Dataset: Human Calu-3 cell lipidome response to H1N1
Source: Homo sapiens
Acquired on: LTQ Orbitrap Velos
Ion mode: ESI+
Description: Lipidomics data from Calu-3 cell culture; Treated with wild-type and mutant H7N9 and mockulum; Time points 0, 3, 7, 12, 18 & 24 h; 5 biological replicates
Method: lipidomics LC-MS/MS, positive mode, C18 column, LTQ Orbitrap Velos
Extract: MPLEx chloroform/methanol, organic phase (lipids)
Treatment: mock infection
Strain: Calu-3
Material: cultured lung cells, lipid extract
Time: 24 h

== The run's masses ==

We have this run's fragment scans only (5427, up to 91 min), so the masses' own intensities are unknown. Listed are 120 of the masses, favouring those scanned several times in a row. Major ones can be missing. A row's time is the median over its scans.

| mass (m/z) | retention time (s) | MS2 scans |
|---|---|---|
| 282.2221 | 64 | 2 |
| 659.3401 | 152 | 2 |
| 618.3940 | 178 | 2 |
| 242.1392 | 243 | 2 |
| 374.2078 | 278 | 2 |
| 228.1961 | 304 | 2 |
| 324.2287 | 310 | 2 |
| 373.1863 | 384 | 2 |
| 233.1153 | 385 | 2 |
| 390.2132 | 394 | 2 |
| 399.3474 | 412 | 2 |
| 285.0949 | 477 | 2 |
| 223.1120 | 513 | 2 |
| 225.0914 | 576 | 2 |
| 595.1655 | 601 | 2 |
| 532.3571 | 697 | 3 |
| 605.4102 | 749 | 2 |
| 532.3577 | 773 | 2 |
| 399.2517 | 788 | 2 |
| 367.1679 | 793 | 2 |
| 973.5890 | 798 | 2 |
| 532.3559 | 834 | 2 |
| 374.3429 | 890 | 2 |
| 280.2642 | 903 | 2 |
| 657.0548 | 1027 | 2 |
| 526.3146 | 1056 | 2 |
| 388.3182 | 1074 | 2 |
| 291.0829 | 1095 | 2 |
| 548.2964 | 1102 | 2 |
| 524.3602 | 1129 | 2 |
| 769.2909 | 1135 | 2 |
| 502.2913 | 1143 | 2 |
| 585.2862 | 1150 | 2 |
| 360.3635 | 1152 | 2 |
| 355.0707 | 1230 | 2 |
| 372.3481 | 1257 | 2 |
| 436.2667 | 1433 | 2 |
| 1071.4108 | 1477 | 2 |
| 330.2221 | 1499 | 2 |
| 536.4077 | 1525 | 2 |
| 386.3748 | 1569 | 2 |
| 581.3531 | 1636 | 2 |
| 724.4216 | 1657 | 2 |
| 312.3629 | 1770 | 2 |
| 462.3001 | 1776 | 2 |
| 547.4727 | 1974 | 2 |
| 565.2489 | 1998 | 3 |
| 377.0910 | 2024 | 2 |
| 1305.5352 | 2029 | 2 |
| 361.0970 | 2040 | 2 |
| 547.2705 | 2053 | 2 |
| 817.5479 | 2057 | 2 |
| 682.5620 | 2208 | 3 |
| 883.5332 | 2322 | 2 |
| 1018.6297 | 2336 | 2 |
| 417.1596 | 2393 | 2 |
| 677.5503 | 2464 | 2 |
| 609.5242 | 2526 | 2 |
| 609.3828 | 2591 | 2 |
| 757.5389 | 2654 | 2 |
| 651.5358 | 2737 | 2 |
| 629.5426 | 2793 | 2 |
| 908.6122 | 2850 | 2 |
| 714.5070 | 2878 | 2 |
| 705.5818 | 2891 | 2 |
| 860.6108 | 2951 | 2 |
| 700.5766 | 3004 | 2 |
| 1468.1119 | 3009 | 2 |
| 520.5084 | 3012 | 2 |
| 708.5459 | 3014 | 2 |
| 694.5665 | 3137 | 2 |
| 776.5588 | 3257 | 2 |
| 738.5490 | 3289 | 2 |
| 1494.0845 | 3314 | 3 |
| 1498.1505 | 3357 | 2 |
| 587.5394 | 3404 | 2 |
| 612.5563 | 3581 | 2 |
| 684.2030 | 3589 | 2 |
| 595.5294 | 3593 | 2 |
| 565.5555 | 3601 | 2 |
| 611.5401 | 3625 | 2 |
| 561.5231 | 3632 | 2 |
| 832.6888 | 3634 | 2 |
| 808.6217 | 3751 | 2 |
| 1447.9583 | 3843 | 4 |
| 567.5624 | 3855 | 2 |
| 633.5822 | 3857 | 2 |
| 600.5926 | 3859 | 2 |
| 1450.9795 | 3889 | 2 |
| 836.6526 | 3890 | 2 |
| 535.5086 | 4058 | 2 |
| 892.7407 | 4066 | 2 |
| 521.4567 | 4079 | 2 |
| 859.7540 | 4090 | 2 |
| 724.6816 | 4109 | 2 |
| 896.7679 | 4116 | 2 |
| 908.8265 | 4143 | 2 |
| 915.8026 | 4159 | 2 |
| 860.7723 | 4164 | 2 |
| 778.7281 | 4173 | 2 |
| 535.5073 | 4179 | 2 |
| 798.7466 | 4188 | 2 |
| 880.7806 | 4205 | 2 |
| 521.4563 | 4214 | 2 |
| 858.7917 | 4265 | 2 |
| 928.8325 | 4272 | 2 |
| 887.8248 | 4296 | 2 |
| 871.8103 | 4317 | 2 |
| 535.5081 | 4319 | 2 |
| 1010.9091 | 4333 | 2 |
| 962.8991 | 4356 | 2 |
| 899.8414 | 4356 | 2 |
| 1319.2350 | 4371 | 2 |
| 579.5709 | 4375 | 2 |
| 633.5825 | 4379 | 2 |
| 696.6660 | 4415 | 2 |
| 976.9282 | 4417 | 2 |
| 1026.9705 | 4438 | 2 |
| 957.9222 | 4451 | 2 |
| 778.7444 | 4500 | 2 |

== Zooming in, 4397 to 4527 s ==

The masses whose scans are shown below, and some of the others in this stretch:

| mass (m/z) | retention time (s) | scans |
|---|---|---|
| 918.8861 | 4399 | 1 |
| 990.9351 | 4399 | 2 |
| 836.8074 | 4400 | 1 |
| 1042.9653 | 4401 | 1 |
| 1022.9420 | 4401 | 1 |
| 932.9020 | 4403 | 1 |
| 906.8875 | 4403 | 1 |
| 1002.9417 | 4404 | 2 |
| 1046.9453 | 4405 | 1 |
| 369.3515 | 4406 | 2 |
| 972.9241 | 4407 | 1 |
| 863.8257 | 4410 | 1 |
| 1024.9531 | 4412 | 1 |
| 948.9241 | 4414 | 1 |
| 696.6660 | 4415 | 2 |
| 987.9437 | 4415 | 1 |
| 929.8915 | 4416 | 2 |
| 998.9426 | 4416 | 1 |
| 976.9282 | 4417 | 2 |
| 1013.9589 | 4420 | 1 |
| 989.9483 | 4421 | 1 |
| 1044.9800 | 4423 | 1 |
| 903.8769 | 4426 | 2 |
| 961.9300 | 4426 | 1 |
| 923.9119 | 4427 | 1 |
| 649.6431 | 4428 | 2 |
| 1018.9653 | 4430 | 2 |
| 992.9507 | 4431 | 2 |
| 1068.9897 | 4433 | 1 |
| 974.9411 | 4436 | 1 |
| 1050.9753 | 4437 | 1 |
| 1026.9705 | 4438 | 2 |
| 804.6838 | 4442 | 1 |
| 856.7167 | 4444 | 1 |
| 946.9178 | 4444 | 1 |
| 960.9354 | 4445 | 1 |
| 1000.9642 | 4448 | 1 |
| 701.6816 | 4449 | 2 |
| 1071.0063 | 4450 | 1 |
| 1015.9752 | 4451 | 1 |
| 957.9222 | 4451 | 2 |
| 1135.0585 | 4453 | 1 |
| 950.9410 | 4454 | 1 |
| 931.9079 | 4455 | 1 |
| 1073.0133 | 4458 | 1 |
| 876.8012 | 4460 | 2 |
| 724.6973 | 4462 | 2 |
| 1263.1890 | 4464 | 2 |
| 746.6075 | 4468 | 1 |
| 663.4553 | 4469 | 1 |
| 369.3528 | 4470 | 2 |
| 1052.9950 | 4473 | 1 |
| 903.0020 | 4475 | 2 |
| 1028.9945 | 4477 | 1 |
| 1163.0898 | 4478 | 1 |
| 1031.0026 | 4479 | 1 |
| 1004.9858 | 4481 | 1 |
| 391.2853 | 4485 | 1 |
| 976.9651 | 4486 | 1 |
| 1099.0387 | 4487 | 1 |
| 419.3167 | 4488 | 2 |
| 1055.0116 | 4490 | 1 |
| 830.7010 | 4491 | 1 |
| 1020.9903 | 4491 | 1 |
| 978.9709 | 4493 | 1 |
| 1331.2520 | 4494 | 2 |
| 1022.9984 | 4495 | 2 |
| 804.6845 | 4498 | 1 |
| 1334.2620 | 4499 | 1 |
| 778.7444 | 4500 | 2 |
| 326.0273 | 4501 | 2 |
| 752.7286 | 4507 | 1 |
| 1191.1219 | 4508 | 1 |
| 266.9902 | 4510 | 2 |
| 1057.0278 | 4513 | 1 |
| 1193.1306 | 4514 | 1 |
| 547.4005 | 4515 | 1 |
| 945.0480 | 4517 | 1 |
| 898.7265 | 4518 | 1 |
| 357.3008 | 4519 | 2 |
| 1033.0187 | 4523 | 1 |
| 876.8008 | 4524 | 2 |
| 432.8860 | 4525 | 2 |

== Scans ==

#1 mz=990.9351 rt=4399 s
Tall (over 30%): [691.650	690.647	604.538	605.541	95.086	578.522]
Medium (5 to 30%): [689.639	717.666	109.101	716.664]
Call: Fragments with one fitting formula: 109.101 C8H13+, 95.086 C7H11+. Formula: undetermined. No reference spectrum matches.

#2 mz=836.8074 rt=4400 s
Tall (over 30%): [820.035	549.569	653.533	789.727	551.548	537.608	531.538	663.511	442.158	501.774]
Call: Best ion formula, uncertain: C53H106NO5+.

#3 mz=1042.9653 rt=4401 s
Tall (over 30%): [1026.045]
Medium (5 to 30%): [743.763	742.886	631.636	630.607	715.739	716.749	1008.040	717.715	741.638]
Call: Best ion formula, uncertain: C67H126NO6+. What was isolated is the M+2 isotope of that ion.

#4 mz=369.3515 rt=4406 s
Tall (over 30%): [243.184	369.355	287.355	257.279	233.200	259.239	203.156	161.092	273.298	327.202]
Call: Fragments with one fitting formula: 161.092 C6H13N2O3+. Formula: undetermined. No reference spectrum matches.

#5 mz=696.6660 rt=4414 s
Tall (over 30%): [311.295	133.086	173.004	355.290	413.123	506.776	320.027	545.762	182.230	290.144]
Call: Best ion formula, uncertain: C47H86NO2+.

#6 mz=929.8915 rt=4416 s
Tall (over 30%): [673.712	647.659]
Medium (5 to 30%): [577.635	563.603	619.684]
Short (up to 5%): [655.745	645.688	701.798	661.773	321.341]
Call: Best ion formula, uncertain: C61H117O5+. This scan alone may not settle the call.

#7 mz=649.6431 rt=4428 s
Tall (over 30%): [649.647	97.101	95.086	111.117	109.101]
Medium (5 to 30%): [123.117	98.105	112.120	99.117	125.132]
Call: Fragments with one fitting formula: 125.132 C9H17+, 123.117 C9H15+, 111.117 C8H15+, 109.101 C8H13+, 99.117 C7H15+, 97.101 C7H13+, 95.086 C7H11+. Formula: undetermined. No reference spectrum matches.

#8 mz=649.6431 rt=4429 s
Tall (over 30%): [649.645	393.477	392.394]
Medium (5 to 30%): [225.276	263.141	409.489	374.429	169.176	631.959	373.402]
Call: Formula: undetermined. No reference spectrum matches.

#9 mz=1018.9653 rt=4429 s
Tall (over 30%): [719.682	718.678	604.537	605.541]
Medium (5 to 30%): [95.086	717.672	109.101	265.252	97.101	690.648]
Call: Best ion formula, uncertain: C65H126NO6+. What was isolated is the M+2 isotope of that ion.

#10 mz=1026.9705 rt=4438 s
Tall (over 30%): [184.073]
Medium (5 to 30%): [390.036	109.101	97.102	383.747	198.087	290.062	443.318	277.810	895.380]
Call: Fragments with one fitting formula: 109.101 C8H13+, 97.102 C7H13+. Formula: undetermined. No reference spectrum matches.

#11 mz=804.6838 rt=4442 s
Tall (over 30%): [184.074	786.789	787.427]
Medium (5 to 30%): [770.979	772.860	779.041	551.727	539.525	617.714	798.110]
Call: [M+H]+ of PC O-38:0, C46H94NO7P (rule-based lipid annotation).
Fragment ions: 184.074 C5H15NO4P+

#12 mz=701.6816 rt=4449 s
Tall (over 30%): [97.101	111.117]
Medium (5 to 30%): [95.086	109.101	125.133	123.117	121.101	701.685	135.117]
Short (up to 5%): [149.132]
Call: Ranked ion formulas (unconfirmed): C47H89O3+ 0.88. If right, neutral C47H88O3, [M+H]+. Assuming C47H89O3+: assigned product ions: 135.117 C10H15+, 125.133 C9H17+, 123.117 C9H15+, 121.101 C9H13+, 111.117 C8H15+, 109.101 C8H13+, 97.101 C7H13+, 95.086 C7H11+. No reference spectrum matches.

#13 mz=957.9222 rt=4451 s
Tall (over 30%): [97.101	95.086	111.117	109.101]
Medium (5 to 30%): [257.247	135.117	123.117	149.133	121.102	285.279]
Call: Best ion formula, uncertain: C63H121O5+.
Fragment ions: 95.086 C7H11+; 97.101 C7H13+; 109.101 C8H13+; 111.117 C8H15+; 121.102 C9H13+; 123.117 C9H15+; 135.117 C10H15+; 149.133 C11H17+; 257.247 C16H33O2+; 285.279 C18H37O2+

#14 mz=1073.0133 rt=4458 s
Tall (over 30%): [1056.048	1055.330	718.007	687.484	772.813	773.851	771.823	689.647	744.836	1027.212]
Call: Best ion formula, uncertain: C69H132NO6+. What was isolated is the M+2 isotope of that ion.

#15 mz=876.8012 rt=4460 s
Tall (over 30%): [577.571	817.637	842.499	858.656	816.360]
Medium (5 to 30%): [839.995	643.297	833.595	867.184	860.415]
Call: Best ion formula, uncertain: C55H106NO6+.

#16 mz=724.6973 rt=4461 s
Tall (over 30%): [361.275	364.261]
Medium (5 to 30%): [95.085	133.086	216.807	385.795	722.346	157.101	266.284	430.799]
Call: Best ion formula, uncertain: C49H90NO2+.

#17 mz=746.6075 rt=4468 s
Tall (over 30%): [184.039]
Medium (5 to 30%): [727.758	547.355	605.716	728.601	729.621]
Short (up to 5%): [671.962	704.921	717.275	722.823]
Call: Best ion formula, uncertain: C42H85NO7P+.

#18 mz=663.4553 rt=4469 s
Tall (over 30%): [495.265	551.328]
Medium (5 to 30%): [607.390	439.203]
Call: Likely Tris(2,4-di-tert-butylphenyl)phosphate, CC(C)(C)c1ccc(OP(=O)(Oc2ccc(C(C)(C)C)cc2C(C)(C)C)Oc2ccc(C(C)(C)C)cc2C(C)(C)C)c(C(C)(C)C)c1 (C42H63O4P, [M+H]+).
Candidates for C42H63O4P [M+H]+, with the chance of each: Tris(2,4-di-tert-butylphenyl)phosphate, CC(C)(C)c1ccc(OP(=O)(Oc2ccc(C(C)(C)C)cc2C(C)(C)C)Oc2ccc(C(C)(C)C)cc2C(C)(C)C)c(C(C)(C)C)c1 0.80; tris(3,5-ditert-butylphenyl) phosphate, CC(C)(C)c1cc(OP(=O)(Oc2cc(C(C)(C)C)cc(C(C)(C)C)c2)Oc2cc(C(C)(C)C)cc(C(C)(C)C)c2)cc(C(C)(C)C)c1 0.04; other 0.16
Fragment ions: 439.203 C26H32O4P+; 495.265 C30H40O4P+; 551.328 C34H48O4P+; 607.390 C38H56O4P+ (C4H8 lost)

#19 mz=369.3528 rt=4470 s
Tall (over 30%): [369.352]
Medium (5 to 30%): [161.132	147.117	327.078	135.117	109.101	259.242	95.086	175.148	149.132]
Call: [M+H-H2O]+ of C27H46O; a weak lead is Cholesterol, CC(C)CCCC(C)C1CCC2C3CC=C4CC(O)CCC4(C)C3CCC12C or something close to it.
Candidates for C27H46O [M+H-H2O]+, with the chance of each: Cholesterol, CC(C)CCCC(C)C1CCC2C3CC=C4CC(O)CCC4(C)C3CCC12C 0.31; other 0.69
Fragment ions: 95.086 C7H11+; 109.101 C8H13+; 135.117 C10H15+; 147.117 C11H15+; 149.132 C11H17+; 161.132 C12H17+; 175.148 C13H19+; 259.242 C19H31+; 369.352 C27H45+ (precursor)

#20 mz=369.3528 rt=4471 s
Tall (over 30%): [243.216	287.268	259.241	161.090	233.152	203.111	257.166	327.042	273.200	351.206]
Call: Ion formula C27H45+; adduct and structure open. This scan alone may not settle the call. Some main peaks are unassigned, so the spectrum may be mixed.

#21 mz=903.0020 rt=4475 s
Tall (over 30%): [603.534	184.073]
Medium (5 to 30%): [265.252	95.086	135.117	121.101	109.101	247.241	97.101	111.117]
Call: Fragments with one fitting formula: 135.117 C10H15+, 121.101 C9H13+, 111.117 C8H15+, 109.101 C8H13+, 97.101 C7H13+, 95.086 C7H11+. Formula: undetermined. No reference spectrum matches.

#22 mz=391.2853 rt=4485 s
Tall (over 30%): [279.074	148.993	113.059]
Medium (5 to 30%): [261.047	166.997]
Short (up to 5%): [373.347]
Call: Best ion formula, uncertain: C24H39O4+. Some main peaks are unassigned, so the spectrum may be mixed.

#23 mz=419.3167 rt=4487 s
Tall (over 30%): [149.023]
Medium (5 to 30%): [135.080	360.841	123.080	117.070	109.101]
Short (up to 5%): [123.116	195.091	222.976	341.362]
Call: C26H43O4+; most likely C26H42O4 as [M+H]+. No structure assigned. Class: Benzene and substituted derivatives.
Fragment ions: 109.101 C8H13+; 117.070 C9H9+; 123.080 C8H11O+; 123.116 C9H15+; 135.080 C9H11O+; 149.023 C8H5O3+

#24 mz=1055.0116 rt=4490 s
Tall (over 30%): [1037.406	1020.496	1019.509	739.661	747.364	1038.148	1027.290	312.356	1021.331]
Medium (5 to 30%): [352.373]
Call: Best ion formula, uncertain: C69H132NO5+. Another ion of the same compound would help confirm this.

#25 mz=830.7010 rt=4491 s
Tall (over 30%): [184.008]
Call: Best ion formula, uncertain: C48H97NO7P+. This scan alone may not settle the call.

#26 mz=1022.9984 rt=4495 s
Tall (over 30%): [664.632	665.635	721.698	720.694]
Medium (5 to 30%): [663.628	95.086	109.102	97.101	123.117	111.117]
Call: Ion formula C65H130NO6+; adduct and structure open. Class: Glycerolipids. What was isolated is the M+2 isotope of that ion.

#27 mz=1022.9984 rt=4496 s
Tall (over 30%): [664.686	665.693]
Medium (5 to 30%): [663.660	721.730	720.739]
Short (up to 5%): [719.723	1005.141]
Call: Ion formula C65H130NO6+; adduct and structure open. What was isolated is the M+2 isotope of that ion.

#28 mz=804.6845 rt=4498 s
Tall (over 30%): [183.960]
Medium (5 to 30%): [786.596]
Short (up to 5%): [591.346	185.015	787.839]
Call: Best ion formula, uncertain: C46H95NO7P+. This scan alone may not settle the call.

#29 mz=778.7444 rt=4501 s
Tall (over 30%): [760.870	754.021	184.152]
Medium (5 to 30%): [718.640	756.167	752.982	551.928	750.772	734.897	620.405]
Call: Best ion formula, uncertain: C53H96NO2+.

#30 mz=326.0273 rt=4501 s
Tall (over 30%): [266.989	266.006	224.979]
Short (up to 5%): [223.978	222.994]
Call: Likely inorganic or metal-containing ion. This scan alone may not settle the call.

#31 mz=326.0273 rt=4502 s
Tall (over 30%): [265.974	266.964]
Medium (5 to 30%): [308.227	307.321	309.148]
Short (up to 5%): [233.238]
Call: Likely inorganic or metal-containing ion. This scan alone may not settle the call.

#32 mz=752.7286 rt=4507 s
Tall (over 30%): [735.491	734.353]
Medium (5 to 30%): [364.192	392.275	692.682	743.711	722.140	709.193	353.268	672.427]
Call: Best ion formula, uncertain: C51H94NO2+.

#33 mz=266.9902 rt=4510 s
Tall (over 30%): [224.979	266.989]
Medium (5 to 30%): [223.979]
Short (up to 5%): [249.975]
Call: Likely inorganic or metal-containing ion.

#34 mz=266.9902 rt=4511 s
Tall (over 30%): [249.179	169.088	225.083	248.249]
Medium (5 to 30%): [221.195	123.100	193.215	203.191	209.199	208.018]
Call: Likely inorganic or metal-containing ion. This scan alone may not settle the call.

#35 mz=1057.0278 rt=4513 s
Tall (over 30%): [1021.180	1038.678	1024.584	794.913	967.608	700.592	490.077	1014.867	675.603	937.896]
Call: Best ion formula, uncertain: C69H134NO5+. This scan alone may not settle the call.

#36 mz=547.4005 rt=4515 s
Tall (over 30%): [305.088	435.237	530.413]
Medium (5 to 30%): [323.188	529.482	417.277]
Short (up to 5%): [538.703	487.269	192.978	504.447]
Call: Ion formula C33H55O6+; adduct and structure open. This scan alone may not settle the call. Some main peaks are unassigned, so the spectrum may be mixed.

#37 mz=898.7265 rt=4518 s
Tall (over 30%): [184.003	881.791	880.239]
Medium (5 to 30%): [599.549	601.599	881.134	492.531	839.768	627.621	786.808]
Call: Best ion formula, uncertain: C52H101NO8P+. This scan alone may not settle the call.

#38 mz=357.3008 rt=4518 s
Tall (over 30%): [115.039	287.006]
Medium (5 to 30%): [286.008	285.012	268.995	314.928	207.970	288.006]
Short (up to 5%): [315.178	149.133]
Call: C21H41O4+; most likely C21H40O4 as [M+H]+. No structure assigned.
Fragment ions: 115.039 C5H7O3+; 149.133 C11H17+

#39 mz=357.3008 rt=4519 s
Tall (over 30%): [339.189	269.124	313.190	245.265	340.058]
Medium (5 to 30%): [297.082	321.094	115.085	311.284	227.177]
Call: Ion formula C21H41O4+; adduct and structure open. This scan alone may not settle the call. Some main peaks are unassigned, so the spectrum may be mixed.

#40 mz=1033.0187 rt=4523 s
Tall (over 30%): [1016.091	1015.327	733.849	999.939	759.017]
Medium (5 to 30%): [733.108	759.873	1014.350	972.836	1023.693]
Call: Best ion formula, uncertain: C67H132NO5+. What was isolated is the M+2 isotope of that ion.

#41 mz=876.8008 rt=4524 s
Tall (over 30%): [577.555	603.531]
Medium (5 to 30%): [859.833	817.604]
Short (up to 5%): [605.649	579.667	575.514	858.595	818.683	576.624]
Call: Best ion formula, uncertain: C55H106NO6+.
Fragment ions: 577.555 C38H73O3+

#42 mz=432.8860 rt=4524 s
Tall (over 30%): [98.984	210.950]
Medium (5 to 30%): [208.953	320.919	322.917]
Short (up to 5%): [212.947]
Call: Likely inorganic or metal-containing ion.

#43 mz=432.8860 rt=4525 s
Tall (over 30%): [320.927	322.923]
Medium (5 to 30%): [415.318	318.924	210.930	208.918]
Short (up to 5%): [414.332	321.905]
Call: Likely inorganic or metal-containing ion. This scan alone may not settle the call.

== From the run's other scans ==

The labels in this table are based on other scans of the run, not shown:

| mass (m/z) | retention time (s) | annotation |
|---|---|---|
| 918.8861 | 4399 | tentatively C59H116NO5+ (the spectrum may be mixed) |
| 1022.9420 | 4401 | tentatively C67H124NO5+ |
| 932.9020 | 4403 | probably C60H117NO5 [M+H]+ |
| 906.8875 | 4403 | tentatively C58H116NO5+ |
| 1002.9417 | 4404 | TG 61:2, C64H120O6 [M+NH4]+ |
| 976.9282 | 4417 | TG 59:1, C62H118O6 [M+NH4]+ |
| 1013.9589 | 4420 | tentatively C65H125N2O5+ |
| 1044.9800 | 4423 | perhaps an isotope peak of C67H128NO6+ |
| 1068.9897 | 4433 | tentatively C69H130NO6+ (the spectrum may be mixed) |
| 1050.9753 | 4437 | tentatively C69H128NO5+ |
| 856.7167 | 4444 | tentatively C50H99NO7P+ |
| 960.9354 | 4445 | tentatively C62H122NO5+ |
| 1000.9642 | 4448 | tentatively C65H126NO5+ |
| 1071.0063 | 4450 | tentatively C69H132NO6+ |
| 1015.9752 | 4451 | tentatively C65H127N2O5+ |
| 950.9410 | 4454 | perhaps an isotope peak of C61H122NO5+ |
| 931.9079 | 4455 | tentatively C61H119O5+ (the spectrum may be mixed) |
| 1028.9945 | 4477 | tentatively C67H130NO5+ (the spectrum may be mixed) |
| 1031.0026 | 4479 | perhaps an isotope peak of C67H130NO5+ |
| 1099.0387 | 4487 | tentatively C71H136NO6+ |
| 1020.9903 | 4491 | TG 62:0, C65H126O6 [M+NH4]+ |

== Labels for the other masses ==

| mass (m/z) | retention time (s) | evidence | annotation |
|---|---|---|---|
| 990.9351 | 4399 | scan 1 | unknown |
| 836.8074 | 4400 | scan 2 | tentatively C53H106NO5+ |
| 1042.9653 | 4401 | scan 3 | perhaps an isotope peak of C67H126NO6+ |
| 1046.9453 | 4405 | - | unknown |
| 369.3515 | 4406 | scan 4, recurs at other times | unknown (perhaps background, or a peak's tail) |
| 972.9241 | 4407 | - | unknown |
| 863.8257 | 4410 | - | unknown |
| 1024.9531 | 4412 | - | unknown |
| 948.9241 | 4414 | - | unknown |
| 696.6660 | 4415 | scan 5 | tentatively C47H86NO2+ |
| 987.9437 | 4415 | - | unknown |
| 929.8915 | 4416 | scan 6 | tentatively C61H117O5+ |
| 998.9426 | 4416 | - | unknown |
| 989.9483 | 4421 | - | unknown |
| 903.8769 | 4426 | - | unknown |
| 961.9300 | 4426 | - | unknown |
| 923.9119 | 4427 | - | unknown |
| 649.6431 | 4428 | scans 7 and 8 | unknown |
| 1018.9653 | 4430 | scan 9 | perhaps an isotope peak of C65H126NO6+ |
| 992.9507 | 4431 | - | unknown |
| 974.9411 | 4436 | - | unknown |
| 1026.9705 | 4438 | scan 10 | unknown |
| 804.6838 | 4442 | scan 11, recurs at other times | PC O-38:0, C46H94NO7P [M+H]+ (perhaps background, or a peak's tail) |
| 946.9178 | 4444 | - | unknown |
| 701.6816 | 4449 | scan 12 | unknown |
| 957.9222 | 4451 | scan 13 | tentatively C63H121O5+ |
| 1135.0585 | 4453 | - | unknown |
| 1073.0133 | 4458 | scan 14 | perhaps an isotope peak of C69H132NO6+ |
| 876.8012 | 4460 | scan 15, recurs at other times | tentatively C55H106NO6+ (perhaps background, or a peak's tail) |
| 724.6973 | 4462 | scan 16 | tentatively C49H90NO2+ |
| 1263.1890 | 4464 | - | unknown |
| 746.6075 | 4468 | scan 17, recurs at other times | tentatively C42H85NO7P+ (perhaps background, or a peak's tail) |
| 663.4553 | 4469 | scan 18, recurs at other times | likely Tris(2,4-di-tert-butylphenyl)phosphate, C42H63O4P [M+H]+, usually a lab contaminant (perhaps background, or a peak's tail) |
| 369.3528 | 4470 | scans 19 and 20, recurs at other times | tentatively Cholesterol or an isomer, C27H46O [M+H-H2O]+ (perhaps background, or a peak's tail) |
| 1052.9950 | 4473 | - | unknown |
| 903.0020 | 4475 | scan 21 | unknown |
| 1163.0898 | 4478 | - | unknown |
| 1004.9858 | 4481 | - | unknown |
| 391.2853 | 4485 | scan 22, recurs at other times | tentatively C24H39O4+ (the spectrum may be mixed) (perhaps background, or a peak's tail) |
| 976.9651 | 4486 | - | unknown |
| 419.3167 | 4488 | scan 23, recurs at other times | probably C26H42O4 [M+H]+ (perhaps background, or a peak's tail) |
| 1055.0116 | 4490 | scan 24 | tentatively C69H132NO5+ |
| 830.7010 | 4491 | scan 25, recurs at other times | tentatively C48H97NO7P+ (perhaps background, or a peak's tail) |
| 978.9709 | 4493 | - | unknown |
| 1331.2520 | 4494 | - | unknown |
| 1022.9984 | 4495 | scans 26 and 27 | perhaps an isotope peak of C65H130NO6+ |
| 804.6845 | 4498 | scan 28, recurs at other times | tentatively C46H95NO7P+ (perhaps background, or a peak's tail) |
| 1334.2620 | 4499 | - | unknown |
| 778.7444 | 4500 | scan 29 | tentatively C53H96NO2+ |
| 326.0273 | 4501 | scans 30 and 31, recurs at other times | probably an inorganic or metal-containing ion (perhaps background, or a peak's tail) |
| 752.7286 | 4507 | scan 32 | tentatively C51H94NO2+ |
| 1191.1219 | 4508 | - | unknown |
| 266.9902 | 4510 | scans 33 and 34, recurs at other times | probably an inorganic or metal-containing ion (perhaps background, or a peak's tail) |
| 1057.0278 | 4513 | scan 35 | tentatively C69H134NO5+ |
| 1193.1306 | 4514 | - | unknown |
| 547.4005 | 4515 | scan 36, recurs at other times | probably C33H55O6+ (the spectrum may be mixed) (perhaps background, or a peak's tail) |
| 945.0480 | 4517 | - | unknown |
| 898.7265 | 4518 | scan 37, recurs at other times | tentatively C52H101NO8P+ (perhaps background, or a peak's tail) |
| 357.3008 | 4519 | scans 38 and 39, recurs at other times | probably C21H40O4 [M+H]+ (perhaps background, or a peak's tail) |
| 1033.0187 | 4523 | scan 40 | perhaps an isotope peak of C67H132NO5+ |
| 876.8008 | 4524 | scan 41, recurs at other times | tentatively C55H106NO6+ (perhaps background, or a peak's tail) |
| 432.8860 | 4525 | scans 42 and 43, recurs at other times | probably an inorganic or metal-containing ion (perhaps background, or a peak's tail) |